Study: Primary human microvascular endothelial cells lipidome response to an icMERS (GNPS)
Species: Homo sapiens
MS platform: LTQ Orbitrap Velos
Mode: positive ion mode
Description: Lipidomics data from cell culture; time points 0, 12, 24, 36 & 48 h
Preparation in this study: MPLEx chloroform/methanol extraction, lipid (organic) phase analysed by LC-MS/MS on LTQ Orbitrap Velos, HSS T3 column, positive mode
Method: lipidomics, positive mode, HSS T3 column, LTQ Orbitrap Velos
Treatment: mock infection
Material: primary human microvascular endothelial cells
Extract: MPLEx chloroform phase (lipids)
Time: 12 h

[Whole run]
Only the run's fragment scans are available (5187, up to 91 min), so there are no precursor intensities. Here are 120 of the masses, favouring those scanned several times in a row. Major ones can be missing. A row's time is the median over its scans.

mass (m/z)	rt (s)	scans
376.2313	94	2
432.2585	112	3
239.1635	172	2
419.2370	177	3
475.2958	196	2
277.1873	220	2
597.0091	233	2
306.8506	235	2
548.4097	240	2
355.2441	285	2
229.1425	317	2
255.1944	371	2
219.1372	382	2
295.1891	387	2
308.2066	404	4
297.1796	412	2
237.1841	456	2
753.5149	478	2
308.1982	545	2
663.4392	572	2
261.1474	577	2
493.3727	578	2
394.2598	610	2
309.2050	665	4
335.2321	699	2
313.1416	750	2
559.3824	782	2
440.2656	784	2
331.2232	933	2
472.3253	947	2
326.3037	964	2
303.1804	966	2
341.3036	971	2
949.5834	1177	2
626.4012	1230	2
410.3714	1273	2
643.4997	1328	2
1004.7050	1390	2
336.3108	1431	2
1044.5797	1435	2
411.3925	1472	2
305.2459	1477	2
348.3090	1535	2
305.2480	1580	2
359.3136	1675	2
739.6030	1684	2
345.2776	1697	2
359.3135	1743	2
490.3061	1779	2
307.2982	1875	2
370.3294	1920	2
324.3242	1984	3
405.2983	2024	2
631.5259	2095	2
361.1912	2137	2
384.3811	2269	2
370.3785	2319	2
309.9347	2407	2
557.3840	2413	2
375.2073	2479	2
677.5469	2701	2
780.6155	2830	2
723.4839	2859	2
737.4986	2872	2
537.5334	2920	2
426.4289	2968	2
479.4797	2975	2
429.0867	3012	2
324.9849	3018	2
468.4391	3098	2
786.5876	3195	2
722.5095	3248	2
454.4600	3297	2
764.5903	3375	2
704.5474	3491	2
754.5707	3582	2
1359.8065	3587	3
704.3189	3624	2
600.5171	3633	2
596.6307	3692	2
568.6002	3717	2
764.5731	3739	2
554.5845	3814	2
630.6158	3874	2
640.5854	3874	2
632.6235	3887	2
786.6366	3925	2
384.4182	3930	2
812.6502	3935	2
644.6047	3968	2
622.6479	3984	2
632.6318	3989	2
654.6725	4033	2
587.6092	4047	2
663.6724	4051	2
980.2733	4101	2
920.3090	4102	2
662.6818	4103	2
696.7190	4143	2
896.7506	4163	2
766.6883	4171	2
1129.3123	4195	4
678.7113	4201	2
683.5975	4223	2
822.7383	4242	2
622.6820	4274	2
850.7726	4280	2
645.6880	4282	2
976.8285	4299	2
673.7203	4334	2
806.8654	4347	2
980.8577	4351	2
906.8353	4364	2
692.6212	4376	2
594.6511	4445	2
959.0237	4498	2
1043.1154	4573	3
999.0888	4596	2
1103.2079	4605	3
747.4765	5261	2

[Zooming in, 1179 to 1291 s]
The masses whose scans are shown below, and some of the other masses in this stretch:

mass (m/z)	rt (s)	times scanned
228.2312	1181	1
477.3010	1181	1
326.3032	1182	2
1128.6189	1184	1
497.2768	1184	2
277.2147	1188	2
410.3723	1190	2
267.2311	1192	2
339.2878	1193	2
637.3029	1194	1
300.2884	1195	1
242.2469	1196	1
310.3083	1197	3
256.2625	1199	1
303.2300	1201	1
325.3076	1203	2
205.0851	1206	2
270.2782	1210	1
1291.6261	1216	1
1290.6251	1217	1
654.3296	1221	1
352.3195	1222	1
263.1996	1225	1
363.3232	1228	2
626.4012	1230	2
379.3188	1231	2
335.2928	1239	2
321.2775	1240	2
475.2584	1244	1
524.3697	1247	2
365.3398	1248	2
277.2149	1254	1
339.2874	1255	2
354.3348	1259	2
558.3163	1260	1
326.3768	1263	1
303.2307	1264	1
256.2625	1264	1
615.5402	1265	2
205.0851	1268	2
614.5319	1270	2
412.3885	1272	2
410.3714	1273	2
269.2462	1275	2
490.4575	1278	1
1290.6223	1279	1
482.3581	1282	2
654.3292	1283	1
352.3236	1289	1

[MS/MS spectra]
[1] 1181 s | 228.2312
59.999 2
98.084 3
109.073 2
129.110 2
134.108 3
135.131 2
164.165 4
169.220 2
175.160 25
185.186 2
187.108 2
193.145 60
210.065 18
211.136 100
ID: Ion formula probably C14H30NO+. This scan alone may not settle the call. Much of the strong signal is not assigned to this ion.

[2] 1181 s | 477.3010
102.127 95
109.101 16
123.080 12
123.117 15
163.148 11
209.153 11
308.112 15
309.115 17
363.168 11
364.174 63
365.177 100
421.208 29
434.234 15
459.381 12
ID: Fragments with one fitting formula: 163.148 C12H19+, 123.117 C9H15+, 123.080 C8H11O+, 109.101 C8H13+, 102.127 C6H16N+. Formula: undetermined. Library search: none.

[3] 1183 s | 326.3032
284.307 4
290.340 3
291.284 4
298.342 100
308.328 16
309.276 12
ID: Ion formula C20H40NO2+; adduct and structure open. This scan alone may not settle the call. Much of the strong signal is not assigned to this ion.

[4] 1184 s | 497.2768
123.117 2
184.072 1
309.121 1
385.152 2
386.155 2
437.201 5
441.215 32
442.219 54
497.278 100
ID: Ion formula probably C28H43NaO4P+. Another ion of the same compound would help confirm this.

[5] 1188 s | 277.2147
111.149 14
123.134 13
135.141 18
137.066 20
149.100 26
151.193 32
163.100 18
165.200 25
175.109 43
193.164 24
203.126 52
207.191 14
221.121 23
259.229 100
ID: Ion formula C18H29O2+; adduct and structure open. This scan alone may not settle the call. Much of the strong signal is not assigned to this ion.

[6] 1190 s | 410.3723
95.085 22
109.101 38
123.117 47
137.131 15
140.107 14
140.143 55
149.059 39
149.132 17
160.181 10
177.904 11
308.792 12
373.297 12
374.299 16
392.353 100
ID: Fragments with one fitting formula: 160.181 C8H22N3+, 149.132 C11H17+, 140.143 C9H18N+, 140.107 C8H14NO+, 123.117 C9H15+, 109.101 C8H13+, 95.085 C7H11+. Formula: undetermined. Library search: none.

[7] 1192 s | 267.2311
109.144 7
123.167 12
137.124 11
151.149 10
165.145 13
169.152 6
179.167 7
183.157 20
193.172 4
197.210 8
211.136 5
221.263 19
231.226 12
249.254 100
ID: Ion formula C17H31O2+; adduct and structure open. This scan alone may not settle the call. Much of the strong signal is not assigned to this ion.

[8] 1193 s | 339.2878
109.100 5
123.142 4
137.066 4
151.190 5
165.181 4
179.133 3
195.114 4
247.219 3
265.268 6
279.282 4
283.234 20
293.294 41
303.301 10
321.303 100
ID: Ion formula C21H39O3+; adduct and structure open. This scan alone may not settle the call. Much of the strong signal is not assigned to this ion.

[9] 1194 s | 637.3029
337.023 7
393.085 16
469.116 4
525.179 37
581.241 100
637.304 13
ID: Losses from the precursor: C4H8 to 581.241. Formula candidates: C29H49O15+ 0.73. If right, neutral C29H48O15, [M+H]+. Under C29H49O15+: peaks explained: 581.241 C25H41O15+, 525.179 C21H33O15+, 469.116 C17H25O15+, 393.085 C11H21O15+. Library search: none.

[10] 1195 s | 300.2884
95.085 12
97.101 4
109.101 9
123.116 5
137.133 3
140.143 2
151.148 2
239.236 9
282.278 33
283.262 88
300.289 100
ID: [M+H]+ of C18H37NO2; probably Palmitoylethanolamide, CCCCCCCCCCCCCCCC(=O)NCCO or a near isomer. (p = 0.89). Likely class: Organonitrogen compounds.
Chance of each structure for C18H37NO2 [M+H]+: Palmitoylethanolamide, CCCCCCCCCCCCCCCC(=O)NCCO, p=37%; 2-aminoethyl hexadecanoate, CCCCCCCCCCCCCCCC(=O)OCCN, p=4%; none of these, p=59%
Fragment ions: 300.289 C18H38NO2+ (precursor); 283.262 C18H35O2+ (loss of NH3); 282.278 C18H36NO+ (loss of H2O); 239.236 C16H31O+ (loss of C2H7NO); 123.116 C9H15+; 109.101 C8H13+; 97.101 C7H13+; 95.085 C7H11+

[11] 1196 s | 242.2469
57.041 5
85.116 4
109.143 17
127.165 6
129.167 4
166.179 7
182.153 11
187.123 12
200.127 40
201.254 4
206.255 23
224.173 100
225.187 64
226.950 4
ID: Ion formula probably C15H32NO+. This scan alone may not settle the call.

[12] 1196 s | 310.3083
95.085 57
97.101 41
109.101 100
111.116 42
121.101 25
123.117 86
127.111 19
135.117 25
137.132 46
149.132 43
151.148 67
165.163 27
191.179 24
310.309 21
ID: Ion formula probably C20H40NO+. (p = 0.55).
Fragment ions: 310.309 C20H40NO+ (precursor); 165.163 C12H21+; 151.148 C11H19+; 149.132 C11H17+; 137.132 C10H17+; 135.117 C10H15+; 127.111 C8H15O+; 123.117 C9H15+; 121.101 C9H13+; 111.116 C8H15+; 109.101 C8H13+; 97.101 C7H13+; 95.085 C7H11+

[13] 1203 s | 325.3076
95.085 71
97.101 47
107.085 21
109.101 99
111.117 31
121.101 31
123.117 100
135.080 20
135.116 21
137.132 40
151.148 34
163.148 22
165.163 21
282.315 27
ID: C21H41O2+; most likely C21H40O2 as [M+H]+. No structure assigned. (p = 0.87).
Fragment ions: 165.163 C12H21+; 163.148 C12H19+; 151.148 C11H19+; 137.132 C10H17+; 135.116 C10H15+; 123.117 C9H15+; 121.101 C9H13+; 111.117 C8H15+; 109.101 C8H13+; 107.085 C8H11+; 97.101 C7H13+; 95.085 C7H11+

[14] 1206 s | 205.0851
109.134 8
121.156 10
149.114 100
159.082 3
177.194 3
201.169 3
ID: Ion formula probably C12H13O3+. This scan alone may not settle the call. Much of the strong signal is not assigned to this ion.

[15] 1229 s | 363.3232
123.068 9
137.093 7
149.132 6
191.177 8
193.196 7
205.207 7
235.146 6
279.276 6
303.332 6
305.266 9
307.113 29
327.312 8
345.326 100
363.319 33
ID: Ion formula probably C24H43O2+. This scan alone may not settle the call. Much of the strong signal is not assigned to this ion.

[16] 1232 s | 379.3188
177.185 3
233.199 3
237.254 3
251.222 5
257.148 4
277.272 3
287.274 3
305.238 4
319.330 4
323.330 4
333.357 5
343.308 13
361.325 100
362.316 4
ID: Ion formula C24H43O3+; adduct and structure open. This scan alone may not settle the call. Much of the strong signal is not assigned to this ion.

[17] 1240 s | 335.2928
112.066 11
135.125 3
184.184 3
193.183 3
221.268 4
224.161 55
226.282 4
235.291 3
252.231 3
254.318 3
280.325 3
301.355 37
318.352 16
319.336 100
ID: Ion formula probably C22H39O2+. This scan alone may not settle the call. Much of the strong signal is not assigned to this ion.

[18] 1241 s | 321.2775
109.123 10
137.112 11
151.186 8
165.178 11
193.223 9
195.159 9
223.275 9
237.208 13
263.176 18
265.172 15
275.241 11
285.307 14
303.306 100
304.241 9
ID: Ion formula probably C21H37O2+. This scan alone may not settle the call. Much of the strong signal is not assigned to this ion.

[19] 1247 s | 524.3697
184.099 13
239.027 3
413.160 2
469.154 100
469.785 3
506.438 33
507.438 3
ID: Ion formula C26H55NO7P+; adduct and structure open. This scan alone may not settle the call. Much of the strong signal is not assigned to this ion.

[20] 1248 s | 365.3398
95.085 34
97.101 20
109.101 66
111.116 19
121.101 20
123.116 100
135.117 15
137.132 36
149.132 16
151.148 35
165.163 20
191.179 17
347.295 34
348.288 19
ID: C24H45O2+; most likely C24H44O2 as [M+H]+. No structure assigned. (p = 0.77).
Fragment ions: 191.179 C14H23+; 165.163 C12H21+; 151.148 C11H19+; 149.132 C11H17+; 137.132 C10H17+; 135.117 C10H15+; 123.116 C9H15+; 121.101 C9H13+; 111.116 C8H15+; 109.101 C8H13+; 97.101 C7H13+; 95.085 C7H11+

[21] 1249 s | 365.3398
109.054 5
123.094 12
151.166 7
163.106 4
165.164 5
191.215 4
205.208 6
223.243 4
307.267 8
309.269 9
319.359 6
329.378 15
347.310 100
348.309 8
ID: Ion formula C24H45O2+; adduct and structure open. This scan alone may not settle the call. Much of the strong signal is not assigned to this ion.

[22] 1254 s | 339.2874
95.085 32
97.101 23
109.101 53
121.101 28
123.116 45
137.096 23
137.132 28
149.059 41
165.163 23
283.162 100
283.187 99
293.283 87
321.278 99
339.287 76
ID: C21H39O3+; most likely C21H38O3 as [M+H]+. No structure assigned. (p = 0.74).
Fragment ions: 339.287 C21H39O3+ (precursor); 321.278 C21H37O2+ (loss of H2O); 293.283 C20H37O+ (loss of CH2O2); 165.163 C12H21+; 137.132 C10H17+; 137.096 C9H13O+; 123.116 C9H15+; 121.101 C9H13+; 109.101 C8H13+; 97.101 C7H13+; 95.085 C7H11+

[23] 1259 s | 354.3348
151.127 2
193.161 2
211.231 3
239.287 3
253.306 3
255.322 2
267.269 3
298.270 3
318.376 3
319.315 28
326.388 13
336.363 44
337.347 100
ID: Ion formula C22H44NO2+; adduct and structure open. This scan alone may not settle the call. Much of the strong signal is not assigned to this ion.

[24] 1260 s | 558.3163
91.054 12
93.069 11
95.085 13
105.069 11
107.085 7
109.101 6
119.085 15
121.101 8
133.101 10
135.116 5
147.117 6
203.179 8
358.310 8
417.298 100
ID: Ion formula C28H49NO8P+; adduct and structure open. (p = 1.00).
Fragment ions: 417.298 C26H41O4+; 358.310 C24H40NO+; 203.179 C15H23+; 147.117 C11H15+; 135.116 C10H15+; 133.101 C10H13+; 121.101 C9H13+; 119.085 C9H11+; 109.101 C8H13+; 107.085 C8H11+; 105.069 C8H9+; 95.085 C7H11+; 93.069 C7H9+; 91.054 C7H7+

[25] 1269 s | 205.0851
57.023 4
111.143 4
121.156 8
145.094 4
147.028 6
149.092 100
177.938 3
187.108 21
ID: Ion formula probably C12H13O3+. This scan alone may not settle the call. Much of the strong signal is not assigned to this ion.

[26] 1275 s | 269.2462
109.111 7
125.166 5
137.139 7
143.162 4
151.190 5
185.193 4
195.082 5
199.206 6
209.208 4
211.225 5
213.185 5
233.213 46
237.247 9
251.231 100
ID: Ion formula probably C17H33O2+. Much of the strong signal is not assigned to this ion.

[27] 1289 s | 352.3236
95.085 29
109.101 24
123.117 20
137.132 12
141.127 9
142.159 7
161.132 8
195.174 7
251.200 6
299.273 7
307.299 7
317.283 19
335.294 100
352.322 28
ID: Fragments with one fitting formula: 142.159 C9H20N+, 141.127 C9H17O+, 137.132 C10H17+, 123.117 C9H15+, 109.101 C8H13+, 95.085 C7H11+. Formula: undetermined. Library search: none.

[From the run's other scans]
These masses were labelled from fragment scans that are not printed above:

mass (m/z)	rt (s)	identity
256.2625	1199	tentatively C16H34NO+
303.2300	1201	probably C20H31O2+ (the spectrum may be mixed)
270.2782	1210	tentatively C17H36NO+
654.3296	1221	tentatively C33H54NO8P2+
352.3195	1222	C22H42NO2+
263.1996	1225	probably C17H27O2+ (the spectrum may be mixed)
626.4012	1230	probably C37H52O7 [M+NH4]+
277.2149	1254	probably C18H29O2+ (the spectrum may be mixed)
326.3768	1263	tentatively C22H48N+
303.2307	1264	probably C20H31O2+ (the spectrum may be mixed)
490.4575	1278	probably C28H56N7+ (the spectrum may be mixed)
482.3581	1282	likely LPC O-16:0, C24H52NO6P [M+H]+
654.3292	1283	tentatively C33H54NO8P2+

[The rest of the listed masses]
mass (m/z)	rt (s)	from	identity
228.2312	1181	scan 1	tentatively C14H30NO+ (the spectrum may be mixed)
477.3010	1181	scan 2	unknown
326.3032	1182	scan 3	probably C20H40NO2+ (the spectrum may be mixed)
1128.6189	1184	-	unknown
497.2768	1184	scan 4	tentatively C28H43NaO4P+
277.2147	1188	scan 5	probably C18H29O2+ (the spectrum may be mixed)
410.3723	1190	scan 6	unknown
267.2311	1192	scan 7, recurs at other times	probably C17H31O2+ (the spectrum may be mixed) (perhaps background, or a peak's tail)
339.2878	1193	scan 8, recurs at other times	probably C21H39O3+ (the spectrum may be mixed) (perhaps background, or a peak's tail)
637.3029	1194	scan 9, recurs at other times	unknown (perhaps background, or a peak's tail)
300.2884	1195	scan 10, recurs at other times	likely Palmitoylethanolamide or an isomer, C18H37NO2 [M+H]+ (perhaps background, or a peak's tail)
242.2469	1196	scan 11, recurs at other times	tentatively C15H32NO+ (perhaps background, or a peak's tail)
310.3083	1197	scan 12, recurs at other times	tentatively C20H40NO+ (perhaps background, or a peak's tail)
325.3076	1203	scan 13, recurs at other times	probably C21H40O2 [M+H]+ (perhaps background, or a peak's tail)
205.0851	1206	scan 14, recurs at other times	tentatively C12H13O3+ (the spectrum may be mixed) (perhaps background, or a peak's tail)
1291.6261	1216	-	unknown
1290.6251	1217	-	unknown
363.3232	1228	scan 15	tentatively C24H43O2+ (the spectrum may be mixed)
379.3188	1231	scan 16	probably C24H43O3+ (the spectrum may be mixed)
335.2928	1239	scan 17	tentatively C22H39O2+ (the spectrum may be mixed)
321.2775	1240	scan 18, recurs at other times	tentatively C21H37O2+ (the spectrum may be mixed) (perhaps background, or a peak's tail)
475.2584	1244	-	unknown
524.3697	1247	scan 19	probably C26H55NO7P+ (the spectrum may be mixed)
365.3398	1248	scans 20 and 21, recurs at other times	probably C24H44O2 [M+H]+ (perhaps background, or a peak's tail)
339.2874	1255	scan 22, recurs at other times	probably C21H38O3 [M+H]+ (perhaps background, or a peak's tail)
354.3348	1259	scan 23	probably C22H44NO2+ (the spectrum may be mixed)
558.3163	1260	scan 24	C28H49NO8P+
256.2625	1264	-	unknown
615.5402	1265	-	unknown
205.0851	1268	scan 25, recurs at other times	tentatively C12H13O3+ (the spectrum may be mixed) (perhaps background, or a peak's tail)
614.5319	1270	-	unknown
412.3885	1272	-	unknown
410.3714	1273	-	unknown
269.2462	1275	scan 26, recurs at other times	tentatively C17H33O2+ (the spectrum may be mixed) (perhaps background, or a peak's tail)
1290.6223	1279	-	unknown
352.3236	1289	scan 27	unknown